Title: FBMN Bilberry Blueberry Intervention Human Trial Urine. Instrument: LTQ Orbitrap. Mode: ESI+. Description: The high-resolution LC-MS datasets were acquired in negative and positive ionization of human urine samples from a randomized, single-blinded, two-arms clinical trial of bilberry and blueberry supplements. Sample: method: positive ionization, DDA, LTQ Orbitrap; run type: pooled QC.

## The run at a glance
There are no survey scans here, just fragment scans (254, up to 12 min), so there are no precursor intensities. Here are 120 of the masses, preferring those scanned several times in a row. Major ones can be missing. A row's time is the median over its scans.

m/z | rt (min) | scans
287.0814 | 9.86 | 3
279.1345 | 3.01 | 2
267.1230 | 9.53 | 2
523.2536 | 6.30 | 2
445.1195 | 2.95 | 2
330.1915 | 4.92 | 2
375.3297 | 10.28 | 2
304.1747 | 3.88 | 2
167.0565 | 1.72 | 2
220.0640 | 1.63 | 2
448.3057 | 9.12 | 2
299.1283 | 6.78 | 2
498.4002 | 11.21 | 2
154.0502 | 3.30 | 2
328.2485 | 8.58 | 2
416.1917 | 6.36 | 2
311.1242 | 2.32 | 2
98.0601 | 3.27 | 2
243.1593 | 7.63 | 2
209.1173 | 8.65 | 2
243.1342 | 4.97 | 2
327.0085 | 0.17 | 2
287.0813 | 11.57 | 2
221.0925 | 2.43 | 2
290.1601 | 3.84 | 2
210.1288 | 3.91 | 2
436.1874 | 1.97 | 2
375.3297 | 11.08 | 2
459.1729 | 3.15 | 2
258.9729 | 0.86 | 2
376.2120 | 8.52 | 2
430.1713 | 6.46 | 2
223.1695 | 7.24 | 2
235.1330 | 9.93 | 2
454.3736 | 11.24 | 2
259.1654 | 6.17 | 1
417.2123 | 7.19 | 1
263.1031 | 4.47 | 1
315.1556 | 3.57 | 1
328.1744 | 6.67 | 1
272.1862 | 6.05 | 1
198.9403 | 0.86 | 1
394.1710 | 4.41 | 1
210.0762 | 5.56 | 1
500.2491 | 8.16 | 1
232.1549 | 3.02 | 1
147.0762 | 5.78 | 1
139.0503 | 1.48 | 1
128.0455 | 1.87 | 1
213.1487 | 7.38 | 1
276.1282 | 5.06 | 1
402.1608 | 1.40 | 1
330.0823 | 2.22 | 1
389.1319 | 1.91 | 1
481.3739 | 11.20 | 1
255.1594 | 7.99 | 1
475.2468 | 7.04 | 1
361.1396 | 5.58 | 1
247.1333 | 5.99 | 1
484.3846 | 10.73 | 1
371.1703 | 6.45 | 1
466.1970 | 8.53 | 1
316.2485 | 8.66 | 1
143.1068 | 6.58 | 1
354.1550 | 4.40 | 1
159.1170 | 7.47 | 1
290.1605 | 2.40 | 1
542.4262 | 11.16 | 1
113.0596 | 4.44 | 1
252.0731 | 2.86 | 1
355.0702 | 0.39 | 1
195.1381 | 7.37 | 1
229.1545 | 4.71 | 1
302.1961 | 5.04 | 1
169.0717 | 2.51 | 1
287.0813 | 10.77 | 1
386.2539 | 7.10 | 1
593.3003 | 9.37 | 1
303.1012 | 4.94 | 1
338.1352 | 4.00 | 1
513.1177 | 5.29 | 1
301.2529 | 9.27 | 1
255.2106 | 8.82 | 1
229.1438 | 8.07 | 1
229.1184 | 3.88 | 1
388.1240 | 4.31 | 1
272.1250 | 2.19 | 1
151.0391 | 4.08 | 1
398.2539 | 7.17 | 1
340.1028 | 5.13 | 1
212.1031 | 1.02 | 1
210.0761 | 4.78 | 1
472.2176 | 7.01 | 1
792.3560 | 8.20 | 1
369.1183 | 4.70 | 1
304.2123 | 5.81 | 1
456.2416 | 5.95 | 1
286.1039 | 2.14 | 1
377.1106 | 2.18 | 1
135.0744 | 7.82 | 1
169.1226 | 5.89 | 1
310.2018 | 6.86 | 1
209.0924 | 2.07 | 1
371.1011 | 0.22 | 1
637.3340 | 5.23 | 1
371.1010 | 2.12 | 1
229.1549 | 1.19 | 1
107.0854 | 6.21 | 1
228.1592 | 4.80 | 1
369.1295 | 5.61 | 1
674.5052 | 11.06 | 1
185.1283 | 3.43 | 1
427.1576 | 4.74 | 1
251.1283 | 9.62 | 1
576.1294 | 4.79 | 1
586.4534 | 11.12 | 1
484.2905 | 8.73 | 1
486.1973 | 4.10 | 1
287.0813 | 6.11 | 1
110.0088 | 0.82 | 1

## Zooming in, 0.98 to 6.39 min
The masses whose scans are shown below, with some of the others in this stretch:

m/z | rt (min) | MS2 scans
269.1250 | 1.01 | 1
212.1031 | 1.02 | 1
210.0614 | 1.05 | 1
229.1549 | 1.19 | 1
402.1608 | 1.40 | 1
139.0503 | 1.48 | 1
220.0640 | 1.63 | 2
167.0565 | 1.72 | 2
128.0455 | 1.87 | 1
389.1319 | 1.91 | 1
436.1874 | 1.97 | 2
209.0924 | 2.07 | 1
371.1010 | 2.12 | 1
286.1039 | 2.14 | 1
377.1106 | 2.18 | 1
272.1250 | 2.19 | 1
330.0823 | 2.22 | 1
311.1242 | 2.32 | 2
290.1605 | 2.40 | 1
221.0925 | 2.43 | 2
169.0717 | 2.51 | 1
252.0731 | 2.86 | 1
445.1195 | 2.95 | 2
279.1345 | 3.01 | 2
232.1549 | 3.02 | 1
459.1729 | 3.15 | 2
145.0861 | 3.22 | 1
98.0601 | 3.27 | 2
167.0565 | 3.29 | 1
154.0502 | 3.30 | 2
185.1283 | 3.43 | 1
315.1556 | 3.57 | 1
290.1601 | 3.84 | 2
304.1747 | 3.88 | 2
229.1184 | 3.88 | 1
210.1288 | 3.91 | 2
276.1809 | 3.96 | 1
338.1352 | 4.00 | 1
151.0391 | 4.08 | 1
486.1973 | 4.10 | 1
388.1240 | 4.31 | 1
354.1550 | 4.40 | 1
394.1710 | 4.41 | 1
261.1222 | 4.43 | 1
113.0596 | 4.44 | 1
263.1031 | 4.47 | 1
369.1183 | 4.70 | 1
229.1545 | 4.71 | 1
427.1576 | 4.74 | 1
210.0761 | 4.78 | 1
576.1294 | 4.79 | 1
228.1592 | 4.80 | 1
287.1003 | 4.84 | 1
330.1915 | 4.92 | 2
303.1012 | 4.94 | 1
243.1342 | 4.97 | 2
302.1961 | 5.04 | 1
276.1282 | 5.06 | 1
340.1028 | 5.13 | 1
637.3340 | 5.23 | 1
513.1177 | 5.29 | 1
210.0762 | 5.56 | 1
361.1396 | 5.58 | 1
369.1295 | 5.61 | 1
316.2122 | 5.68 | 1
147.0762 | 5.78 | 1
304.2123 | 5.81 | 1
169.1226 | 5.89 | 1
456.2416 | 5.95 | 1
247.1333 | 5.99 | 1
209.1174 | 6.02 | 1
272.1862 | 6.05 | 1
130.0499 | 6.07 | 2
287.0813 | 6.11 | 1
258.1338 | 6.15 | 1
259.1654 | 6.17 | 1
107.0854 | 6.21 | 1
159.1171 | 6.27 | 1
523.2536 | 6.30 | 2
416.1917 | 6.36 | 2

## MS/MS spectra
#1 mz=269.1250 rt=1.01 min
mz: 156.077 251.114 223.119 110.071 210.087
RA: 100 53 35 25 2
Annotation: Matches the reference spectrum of N-Acetyl-L-carnosine. Formula C11H16N4O4, ion [M+H]+, structure n1c[nH]c(CC(NC(=O)CCNC(C)=O)C(=O)O)c1. Class: Organic acids and derivatives > Peptidomimetics.
Peak assignments:
- 110.071 = C5H8N3+ histidine immonium
- 156.077 = C6H10N3O2+ (loss of C5H7NO2)
- 210.087 = C9H12N3O3+ (loss of C2H5NO)
- 223.119 = C10H15N4O2+ (loss of CH2O2)
- 251.114 = C11H15N4O3+ (loss of H2O)

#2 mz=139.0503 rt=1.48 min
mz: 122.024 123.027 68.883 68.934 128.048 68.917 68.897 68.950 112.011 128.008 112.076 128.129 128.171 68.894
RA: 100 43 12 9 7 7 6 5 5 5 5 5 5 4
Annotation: Ion C6H7N2O2+, likely [M+H]+ of C6H6N2O2; structure open.
Structure candidates for C6H6N2O2 [M+H]+, most likely first:
- 6-aminonicotinic acid, Nc1ccc(C(=O)O)cn1: 0.25
- not listed: 0.75
Peak assignments:
- 122.024 = C6H4NO2+ (loss of NH3)

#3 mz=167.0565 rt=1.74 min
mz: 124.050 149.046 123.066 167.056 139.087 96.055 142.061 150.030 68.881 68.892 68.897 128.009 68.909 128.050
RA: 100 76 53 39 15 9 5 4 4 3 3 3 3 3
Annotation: Ion C6H7N4O2+, likely [M+H]+ of C6H6N4O2; structure open. Class: Imidazopyrimidines.
Structure candidates for C6H6N4O2 [M+H]+, most likely first:
- 3-Methylxanthine, Cn1c(=O)[nH]c(=O)c2[nH]cnc21: 0.37
- 7-methylxanthine, Cn1cnc2nc(O)nc(O)c21: 0.10
- 5-amino-3-methylimidazo[4,5-d][1,3]oxazin-7-one, Cn1cnc2c(=O)oc(N)nc21: 0.06
- 7-methyl-3,9-dihydropurine-2,8-dione, Cn1c(=O)[nH]c2[nH]c(=O)ncc21: 0.06
- 9-Methylxanthine, Cn1cnc2c(=O)[nH]c(=O)[nH]c21: 0.05
- not listed: 0.36
Peak assignments:
- 96.055 = C4H6N3+ (loss of C2HNO2)
- 123.066 = C5H7N4+ (loss of CO2)
- 124.050 = C5H6N3O+ (loss of HNCO)
- 149.046 = C6H5N4O+ (loss of H2O)
- 150.030 = C6H4N3O2+ (loss of NH3)
- 167.056 = C6H7N4O2+ (precursor)

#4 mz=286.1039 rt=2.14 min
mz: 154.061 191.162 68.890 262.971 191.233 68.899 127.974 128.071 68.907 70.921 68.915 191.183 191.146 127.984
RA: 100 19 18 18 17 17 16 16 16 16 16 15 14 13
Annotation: Losses from the precursor: C5H8O4 to 154.061.

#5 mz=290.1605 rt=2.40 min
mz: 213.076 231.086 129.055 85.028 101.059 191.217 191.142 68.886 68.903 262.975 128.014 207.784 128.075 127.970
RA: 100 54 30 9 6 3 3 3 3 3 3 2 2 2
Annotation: Ion formula C13H24NO6+; adduct and structure open. Class: Fatty Acyls.
Peak assignments:
- 85.028 = C4H5O2+
- 101.059 = C5H9O2+ (loss of C8H15NO4)
- 129.055 = C6H9O3+ (loss of C7H15NO3)
- 213.076 = C10H13O5+
- 231.086 = C10H15O6+ (loss of C3H9N)

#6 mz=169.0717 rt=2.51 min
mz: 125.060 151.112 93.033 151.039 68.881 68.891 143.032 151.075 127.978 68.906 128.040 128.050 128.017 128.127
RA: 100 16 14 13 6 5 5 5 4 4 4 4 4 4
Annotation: Best ion formula, uncertain: C6H9N4O2+. May be an in-source fragment.

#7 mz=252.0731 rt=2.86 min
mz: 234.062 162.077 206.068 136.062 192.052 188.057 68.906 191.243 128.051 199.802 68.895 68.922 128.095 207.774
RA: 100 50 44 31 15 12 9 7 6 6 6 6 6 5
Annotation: Ion C9H10N5O4+, likely [M+H]+ of C9H9N5O4; structure open. Class: Carboxylic acids and derivatives.
Structure candidates for C9H9N5O4 [M+H]+, most likely first:
- 2-(9H-purin-6-ylamino)butanedioic acid, O=C(O)CC(Nc1ncnc2[nH]cnc12)C(=O)O: 0.46
- O=C(O)CC(N=c1ncnc2[nH][nH]cc1-2)C(=O)O (in silico): 0.04
- not listed: 0.50
Peak assignments:
- 136.062 = C5H6N5+ (loss of C4H4O4)
- 162.077 = C7H8N5+ (loss of C2H2O4)
- 188.057 = C8H6N5O+ (loss of CH2O2 + H2O)
- 192.052 = C7H6N5O2+ (loss of C2H4O2)
- 206.068 = C8H8N5O2+ (loss of CH2O2)
- 234.062 = C9H8N5O3+ (loss of H2O)

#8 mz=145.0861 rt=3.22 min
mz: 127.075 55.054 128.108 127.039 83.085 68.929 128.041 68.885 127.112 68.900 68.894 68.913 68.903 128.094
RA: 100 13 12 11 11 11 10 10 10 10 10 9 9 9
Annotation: Best ion formula, uncertain: C7H13O3+.
Peak assignments:
- 55.054 = C4H7+ (loss of C3H6O3)
- 83.085 = C6H11+ (loss of CH2O3)
- 127.075 = C7H11O2+ (loss of H2O)

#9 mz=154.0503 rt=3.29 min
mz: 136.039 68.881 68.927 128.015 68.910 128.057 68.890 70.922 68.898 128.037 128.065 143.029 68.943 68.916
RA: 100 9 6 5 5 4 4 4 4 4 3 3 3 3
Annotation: Ion C7H8NO3+, likely [M+H]+ of C7H7NO3; structure open. Class: Benzene and substituted derivatives.
Peak assignments:
- 136.039 = C7H6NO2+ (loss of H2O)

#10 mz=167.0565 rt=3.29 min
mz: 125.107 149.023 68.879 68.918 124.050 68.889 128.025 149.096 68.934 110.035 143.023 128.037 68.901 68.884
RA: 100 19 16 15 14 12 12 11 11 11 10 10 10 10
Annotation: Losses from the precursor: HNCO to 124.050.

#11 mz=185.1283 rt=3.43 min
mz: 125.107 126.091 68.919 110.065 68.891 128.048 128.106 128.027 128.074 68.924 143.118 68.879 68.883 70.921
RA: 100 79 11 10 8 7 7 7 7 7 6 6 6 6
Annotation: Best ion formula, uncertain: C9H17N2O2+. The call may need more than this one scan.
Structure candidates for C9H16N2O2 [M+H]+, most likely first:
- N-[3-(2-oxopyrrolidin-1-yl)propyl]acetamide, CC(=O)NCCCN1CCCC1=O: 0.33
- not listed: 0.67
Peak assignments:
- 125.107 = C7H13N2+ (loss of C2H4O2)
- 126.091 = C7H12NO+ (loss of C2H5NO)
- 128.106 = C7H14NO+ (loss of C2H3NO)
- 143.118 = C7H15N2O+ (loss of C2H2O)

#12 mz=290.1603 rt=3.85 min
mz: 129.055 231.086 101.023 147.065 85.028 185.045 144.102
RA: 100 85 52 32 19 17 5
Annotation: Ion formula C13H24NO6+; adduct and structure open.
Peak assignments:
- 85.028 = C4H5O2+
- 101.023 = C4H5O3+ (loss of C9H19NO3)
- 129.055 = C6H9O3+ (loss of C7H15NO3)
- 144.102 = C7H14NO2+ (loss of C6H10O4)
- 147.065 = C6H11O4+ (loss of C7H13NO2)
- 231.086 = C10H15O6+ (loss of C3H9N)

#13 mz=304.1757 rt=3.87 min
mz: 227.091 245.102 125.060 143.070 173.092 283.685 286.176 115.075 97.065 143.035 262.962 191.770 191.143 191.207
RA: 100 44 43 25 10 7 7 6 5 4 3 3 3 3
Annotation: Ion formula C14H26NO6+; adduct and structure open.
Peak assignments:
- 97.065 = C6H9O+
- 115.075 = C6H11O2+ (loss of C8H15NO4)
- 125.060 = C7H9O2+ (loss of C7H17NO4)
- 143.070 = C7H11O3+ (loss of C7H15NO3)
- 227.091 = C11H15O5+
- 245.102 = C11H17O6+ (loss of C3H9N)

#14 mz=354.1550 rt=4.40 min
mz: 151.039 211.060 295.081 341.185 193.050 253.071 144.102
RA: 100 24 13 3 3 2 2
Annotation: Ion formula C17H24NO7+; adduct and structure open.
Peak assignments:
- 151.039 = C8H7O3+
- 211.060 = C10H11O5+ (loss of C7H13NO2)
- 295.081 = C14H15O7+ (loss of C3H9N)

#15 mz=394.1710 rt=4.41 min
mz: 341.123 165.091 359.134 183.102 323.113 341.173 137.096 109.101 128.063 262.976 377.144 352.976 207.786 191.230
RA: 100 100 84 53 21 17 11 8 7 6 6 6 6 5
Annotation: Ion C16H28NO10+, likely [M+NH4]+ of C16H24O10; structure open.
Peak assignments:
- 109.101 = C8H13+
- 137.096 = C9H13O+
- 165.091 = C10H13O2+
- 183.102 = C10H15O3+
- 323.113 = C16H19O7+
- 341.123 = C16H21O8+ (loss of 2 H2O + NH3)
- 359.134 = C16H23O9+ (loss of H2O + NH3)
- 377.144 = C16H25O10+ (loss of NH3)

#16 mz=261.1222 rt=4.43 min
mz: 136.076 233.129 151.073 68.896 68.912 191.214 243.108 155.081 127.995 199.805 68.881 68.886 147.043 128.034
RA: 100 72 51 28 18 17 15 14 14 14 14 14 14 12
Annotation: No annotation.

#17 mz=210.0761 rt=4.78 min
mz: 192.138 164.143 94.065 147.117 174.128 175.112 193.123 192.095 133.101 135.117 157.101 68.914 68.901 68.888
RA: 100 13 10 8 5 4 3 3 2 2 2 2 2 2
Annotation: Best ion formula, uncertain: C10H12NO4+. Much of the strong signal is not assigned to this ion.

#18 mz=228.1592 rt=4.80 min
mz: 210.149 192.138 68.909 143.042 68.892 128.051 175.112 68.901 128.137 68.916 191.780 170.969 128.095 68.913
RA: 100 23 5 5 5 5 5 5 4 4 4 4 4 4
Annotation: Ion C12H22NO3+, likely [M+H]+ of C12H21NO3; structure open.
Peak assignments:
- 175.112 = C12H15O+ (loss of 2 H2O + NH3)
- 192.138 = C12H18NO+ (loss of 2 H2O)
- 210.149 = C12H20NO2+ (loss of H2O)

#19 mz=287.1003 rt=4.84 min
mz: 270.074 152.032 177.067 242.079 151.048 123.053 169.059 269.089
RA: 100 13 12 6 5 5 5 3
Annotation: Level 3: C13H16N2O4 | [M+Na]+ | Phenylacetylglutamine or isomer | NC(=O)CCC(NC(=O)Cc1ccccc1)C(=O)O. (Organic acids and derivatives / Carboxylic acids and derivatives).
Peak assignments:
- 123.053 = C4H8N2NaO+ (loss of C9H8O3)
- 151.048 = C5H8N2NaO2+ (loss of C8H8O2)
- 152.032 = C5H7NNaO3+ (loss of C8H9NO)
- 169.059 = C5H10N2NaO3+ (loss of C8H6O)
- 270.074 = C13H13NNaO4+ (loss of NH3)

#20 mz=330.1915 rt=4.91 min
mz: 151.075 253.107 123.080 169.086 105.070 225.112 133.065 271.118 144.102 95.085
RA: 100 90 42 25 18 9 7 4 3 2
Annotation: Ion formula C16H28NO6+; adduct and structure open. Class: Fatty Acyls.
Peak assignments:
- 105.070 = C8H9+
- 123.080 = C8H11O+
- 133.065 = C9H9O+
- 151.075 = C9H11O2+ (loss of C7H17NO4)
- 169.086 = C9H13O3+ (loss of C7H15NO3)
- 225.112 = C12H17O4+ (loss of C4H11NO2)
- 253.107 = C13H17O5+
- 271.118 = C13H19O6+ (loss of C3H9N)

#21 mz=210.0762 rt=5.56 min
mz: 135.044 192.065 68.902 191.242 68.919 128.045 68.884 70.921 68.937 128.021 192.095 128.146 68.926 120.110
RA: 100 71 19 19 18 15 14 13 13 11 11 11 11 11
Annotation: Ion C10H12NO4+, likely [M+H]+ of C10H11NO4; structure open. Much of the strong signal is not assigned to this ion.

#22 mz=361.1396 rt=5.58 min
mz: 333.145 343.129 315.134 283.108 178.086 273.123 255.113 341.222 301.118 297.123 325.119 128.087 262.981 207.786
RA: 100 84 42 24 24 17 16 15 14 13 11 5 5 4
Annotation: Ion C18H21N2O6+, likely [M+H]+ of C18H20N2O6; structure open.
Peak assignments:
- 178.086 = C10H12NO2+ (loss of C8H9NO4)
- 255.113 = C15H15N2O2+ (loss of C3H6O4)
- 273.123 = C15H17N2O3+ (loss of C3H4O3)
- 283.108 = C16H15N2O3+ (loss of C2H6O3)
- 297.123 = C17H17N2O3+ (loss of CH2O2 + H2O)
- 301.118 = C16H17N2O4+ (loss of C2H4O2)
- 315.134 = C17H19N2O4+ (loss of CH2O2)
- 325.119 = C18H17N2O4+ (loss of 2 H2O)
- 333.145 = C17H21N2O5+ (loss of CO)
- 343.129 = C18H19N2O5+ (loss of H2O)

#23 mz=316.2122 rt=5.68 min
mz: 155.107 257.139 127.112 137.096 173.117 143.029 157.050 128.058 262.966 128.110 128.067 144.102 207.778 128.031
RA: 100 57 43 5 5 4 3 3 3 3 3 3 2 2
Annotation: Ion formula C16H30NO5+; adduct and structure open.
Peak assignments:
- 127.112 = C8H15O+ (loss of C8H15NO4)
- 137.096 = C9H13O+ (loss of C7H17NO4)
- 155.107 = C9H15O2+ (loss of C7H15NO3)
- 173.117 = C9H17O3+ (loss of C7H13NO2)
- 257.139 = C13H21O5+ (loss of C3H9N)

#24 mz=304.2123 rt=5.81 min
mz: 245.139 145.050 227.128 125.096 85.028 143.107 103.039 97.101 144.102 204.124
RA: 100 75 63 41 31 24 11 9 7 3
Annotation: Ion formula C15H30NO5+; adduct and structure open.
Peak assignments:
- 85.028 = C4H5O2+
- 97.101 = C7H13+
- 103.039 = C4H7O3+
- 125.096 = C8H13O+ (loss of C7H17NO4)
- 143.107 = C8H15O2+ (loss of C7H15NO3)
- 144.102 = C7H14NO2+ (loss of C8H16O3)
- 145.050 = C6H9O4+ (loss of C9H21NO)
- 227.128 = C12H19O4+
- 245.139 = C12H21O5+ (loss of C3H9N)

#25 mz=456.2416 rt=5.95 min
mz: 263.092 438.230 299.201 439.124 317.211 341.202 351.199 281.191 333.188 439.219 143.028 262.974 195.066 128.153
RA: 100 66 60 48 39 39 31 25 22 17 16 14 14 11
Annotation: Best ion formula, uncertain: C23H38NO6S+.

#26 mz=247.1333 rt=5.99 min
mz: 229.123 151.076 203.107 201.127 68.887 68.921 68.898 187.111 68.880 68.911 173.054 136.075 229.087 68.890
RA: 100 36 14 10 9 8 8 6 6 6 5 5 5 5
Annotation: Ion C15H19O3+, likely [M+H]+ of C15H18O3; structure open.
Peak assignments:
- 151.076 = C9H11O2+ (loss of C6H8O)
- 187.111 = C13H15O+ (loss of C2H4O2)
- 201.127 = C14H17O+ (loss of CH2O2)
- 203.107 = C13H15O2+ (loss of C2H4O)
- 229.123 = C15H17O2+ (loss of H2O)

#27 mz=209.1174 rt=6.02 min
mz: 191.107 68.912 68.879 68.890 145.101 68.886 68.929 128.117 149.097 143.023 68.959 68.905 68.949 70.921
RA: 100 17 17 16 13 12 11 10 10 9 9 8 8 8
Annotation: Best ion formula, uncertain: C12H17O3+.
Peak assignments:
- 145.101 = C11H13+ (loss of CH2O2 + H2O)
- 191.107 = C12H15O2+ (loss of H2O)

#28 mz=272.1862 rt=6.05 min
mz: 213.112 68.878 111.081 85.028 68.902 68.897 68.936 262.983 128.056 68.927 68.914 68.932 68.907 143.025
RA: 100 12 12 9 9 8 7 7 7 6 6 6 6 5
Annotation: Ion formula C14H26NO4+; adduct and structure open. This scan alone may not settle the call.
Peak assignments:
- 85.028 = C4H5O2+ (loss of C10H21NO2)
- 111.081 = C7H11O+ (loss of C7H15NO3)
- 213.112 = C11H17O4+ (loss of C3H9N)

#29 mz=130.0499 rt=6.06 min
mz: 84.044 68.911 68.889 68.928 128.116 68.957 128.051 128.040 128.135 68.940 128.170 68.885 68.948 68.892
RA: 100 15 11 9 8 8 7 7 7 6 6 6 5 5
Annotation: Ion formula C5H8NO3+; adduct and structure open.
Structure candidates, most likely first:
- Pyroglutamic acid, O=C1CCC(C(=O)O)N1 as [M+H]+: 0.10
- 4-hydroxy-2,3-dihydro-1H-pyrrole-2-carboxylic acid, O=C(O)C1CC(O)=CN1 as [M+H]+: 0.09
- glutamic acid, NC(CCC(=O)O)C(=O)O as [M+H-H2O]+: 0.04
- not listed: 0.77
Peak assignments:
- 84.044 = C4H6NO+ (loss of CH2O2)

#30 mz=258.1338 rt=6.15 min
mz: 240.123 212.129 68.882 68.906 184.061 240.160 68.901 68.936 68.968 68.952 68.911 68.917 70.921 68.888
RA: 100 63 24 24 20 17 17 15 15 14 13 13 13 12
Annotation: Best ion formula, uncertain: C12H20NO5+. Much of the strong signal is not assigned to this ion.

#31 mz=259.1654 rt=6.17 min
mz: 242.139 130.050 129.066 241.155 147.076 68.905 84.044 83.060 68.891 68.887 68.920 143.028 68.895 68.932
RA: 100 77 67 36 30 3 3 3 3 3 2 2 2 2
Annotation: [M+H]+ of C12H22N2O4; probably Gln-C7:0, CCCCCCC(=O)NC(CCC(N)=O)C(=O)O or a near isomer. Class: Carboxylic acids and derivatives.
Structure candidates for C12H22N2O4 [M+H]+, most likely first:
- Gln-C7:0, CCCCCCC(=O)NC(CCC(N)=O)C(=O)O: 0.49
- not listed: 0.51
Peak assignments:
- 129.066 = C5H9N2O2+ (loss of C7H14O2)
- 130.050 = C5H8NO3+ (loss of C7H15NO)
- 147.076 = C5H11N2O3+ (loss of C7H12O)
- 241.155 = C12H21N2O3+ (loss of H2O)
- 242.139 = C12H20NO4+ (loss of NH3)

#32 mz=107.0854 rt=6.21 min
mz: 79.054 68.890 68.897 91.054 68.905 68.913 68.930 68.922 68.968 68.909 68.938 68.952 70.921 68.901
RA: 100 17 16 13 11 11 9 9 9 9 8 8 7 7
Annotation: Ion formula C8H11+; adduct and structure open.
Peak assignments:
- 79.054 = C6H7+ (loss of C2H4)
- 91.054 = C7H7+ (loss of CH4)

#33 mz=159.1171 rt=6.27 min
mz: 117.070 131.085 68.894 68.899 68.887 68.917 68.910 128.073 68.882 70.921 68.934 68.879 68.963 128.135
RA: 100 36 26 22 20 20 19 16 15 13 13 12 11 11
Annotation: Best ion formula, uncertain: C12H15+. This scan alone may not settle the call. Much of the strong signal is not assigned to this ion.

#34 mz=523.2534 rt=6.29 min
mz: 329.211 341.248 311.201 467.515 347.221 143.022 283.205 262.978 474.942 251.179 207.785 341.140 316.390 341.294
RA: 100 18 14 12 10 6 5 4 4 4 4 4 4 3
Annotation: Ion C27H39O10+, likely [M+H]+ of C27H38O10; structure open.
Structure candidates for C27H40O11 [M+H-H2O]+, most likely first:
- Tetrahydroaldosterone-3-glucuronide, CC12CCC(OC3OC(C(=O)O)C(O)C(O)C3O)CC1CCC1C2C2CC3(C(O)O2)C(C(=O)CO)CCC13: 0.10
- not listed: 0.90
Peak assignments:
- 251.179 = C19H23+
- 283.205 = C20H27O+
- 311.201 = C21H27O2+
- 329.211 = C21H29O3+ (loss of C6H10O7)
- 347.221 = C21H31O4+ (loss of C6H8O6)

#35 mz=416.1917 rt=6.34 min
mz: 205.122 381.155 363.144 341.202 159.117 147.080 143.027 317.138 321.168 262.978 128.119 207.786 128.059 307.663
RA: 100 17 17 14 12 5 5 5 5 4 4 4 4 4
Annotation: Ion C19H30NO9+, likely [M+NH4]+ of C19H26O9; structure open.
Peak assignments:
- 147.080 = C10H11O+
- 159.117 = C12H15+
- 205.122 = C13H17O2+
- 317.138 = C18H21O5+
- 321.168 = C18H25O5+ (loss of CH5NO4)
- 363.144 = C19H23O7+ (loss of 2 H2O + NH3)

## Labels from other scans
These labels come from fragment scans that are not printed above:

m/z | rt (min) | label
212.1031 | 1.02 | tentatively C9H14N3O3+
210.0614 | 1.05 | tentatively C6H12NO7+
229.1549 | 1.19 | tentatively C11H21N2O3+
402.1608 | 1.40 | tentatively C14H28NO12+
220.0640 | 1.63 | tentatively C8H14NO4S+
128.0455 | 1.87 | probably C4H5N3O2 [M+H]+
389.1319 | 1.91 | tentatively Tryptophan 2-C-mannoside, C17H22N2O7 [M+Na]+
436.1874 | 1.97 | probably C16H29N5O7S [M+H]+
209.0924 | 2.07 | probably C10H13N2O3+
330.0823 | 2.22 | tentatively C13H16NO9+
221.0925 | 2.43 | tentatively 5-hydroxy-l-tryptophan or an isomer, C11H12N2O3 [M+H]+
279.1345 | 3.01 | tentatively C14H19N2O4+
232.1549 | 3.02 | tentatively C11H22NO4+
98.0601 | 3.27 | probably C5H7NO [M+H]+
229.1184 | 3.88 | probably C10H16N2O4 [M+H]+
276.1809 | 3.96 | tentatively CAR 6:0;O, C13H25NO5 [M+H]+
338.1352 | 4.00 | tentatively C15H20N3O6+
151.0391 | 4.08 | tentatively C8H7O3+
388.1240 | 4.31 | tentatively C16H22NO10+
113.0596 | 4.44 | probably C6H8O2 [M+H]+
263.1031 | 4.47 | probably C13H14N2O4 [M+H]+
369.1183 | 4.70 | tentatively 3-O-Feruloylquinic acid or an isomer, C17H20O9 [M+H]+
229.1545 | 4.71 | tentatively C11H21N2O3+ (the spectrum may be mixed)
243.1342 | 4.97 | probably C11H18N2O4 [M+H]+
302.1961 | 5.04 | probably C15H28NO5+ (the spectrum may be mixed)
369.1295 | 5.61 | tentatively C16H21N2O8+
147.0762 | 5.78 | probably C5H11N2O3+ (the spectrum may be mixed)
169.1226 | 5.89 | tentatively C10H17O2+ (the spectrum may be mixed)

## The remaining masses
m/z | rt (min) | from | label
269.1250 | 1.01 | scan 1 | putatively N-Acetyl-L-carnosine, C11H16N4O4 [M+H]+
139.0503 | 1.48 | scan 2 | probably C6H6N2O2 [M+H]+
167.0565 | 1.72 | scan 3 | probably C6H6N4O2 [M+H]+
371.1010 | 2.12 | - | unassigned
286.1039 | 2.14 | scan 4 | unassigned
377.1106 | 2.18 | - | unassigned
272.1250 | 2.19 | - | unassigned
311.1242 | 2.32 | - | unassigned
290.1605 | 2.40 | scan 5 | C13H24NO6+
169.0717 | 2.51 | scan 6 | tentatively C6H9N4O2+
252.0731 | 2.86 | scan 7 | probably C9H9N5O4 [M+H]+
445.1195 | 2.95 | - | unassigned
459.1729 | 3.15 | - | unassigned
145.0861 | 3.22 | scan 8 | tentatively C7H13O3+
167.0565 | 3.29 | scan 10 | unassigned
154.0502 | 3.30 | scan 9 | probably C7H7NO3 [M+H]+
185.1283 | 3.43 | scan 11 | tentatively C9H17N2O2+
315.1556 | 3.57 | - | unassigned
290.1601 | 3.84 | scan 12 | C13H24NO6+
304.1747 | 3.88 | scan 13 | C14H26NO6+
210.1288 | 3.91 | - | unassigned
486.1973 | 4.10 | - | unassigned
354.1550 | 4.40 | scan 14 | C17H24NO7+
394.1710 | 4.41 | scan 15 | probably C16H24O10 [M+NH4]+
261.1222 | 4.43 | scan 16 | unassigned
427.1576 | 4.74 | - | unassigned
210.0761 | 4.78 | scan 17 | tentatively C10H12NO4+ (the spectrum may be mixed)
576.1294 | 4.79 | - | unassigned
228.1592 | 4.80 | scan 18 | probably C12H21NO3 [M+H]+
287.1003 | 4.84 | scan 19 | tentatively Phenylacetylglutamine or an isomer, C13H16N2O4 [M+Na]+
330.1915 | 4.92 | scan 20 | C16H28NO6+
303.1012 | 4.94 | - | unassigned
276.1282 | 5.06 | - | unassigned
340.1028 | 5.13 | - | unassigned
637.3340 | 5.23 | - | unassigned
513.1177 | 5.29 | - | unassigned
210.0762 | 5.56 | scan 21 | probably C10H11NO4 [M+H]+ (the spectrum may be mixed)
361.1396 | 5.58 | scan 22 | probably C18H20N2O6 [M+H]+
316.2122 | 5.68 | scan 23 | C16H30NO5+
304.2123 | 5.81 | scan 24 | C15H30NO5+
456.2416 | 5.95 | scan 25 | tentatively C23H38NO6S+
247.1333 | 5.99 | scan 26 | probably C15H18O3 [M+H]+
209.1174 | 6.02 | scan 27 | tentatively C12H17O3+
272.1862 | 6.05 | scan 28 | probably C14H26NO4+
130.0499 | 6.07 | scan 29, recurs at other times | C5H8NO3+ (perhaps background, or a peak's tail)
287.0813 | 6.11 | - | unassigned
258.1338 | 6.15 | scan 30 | tentatively C12H20NO5+ (the spectrum may be mixed)
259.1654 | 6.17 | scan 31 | likely Gln-C7:0 or an isomer, C12H22N2O4 [M+H]+
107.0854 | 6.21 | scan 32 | C8H11+
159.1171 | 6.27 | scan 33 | tentatively C12H15+ (the spectrum may be mixed)
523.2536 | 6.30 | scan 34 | probably C27H38O10 [M+H]+
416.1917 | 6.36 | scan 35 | probably C19H26O9 [M+NH4]+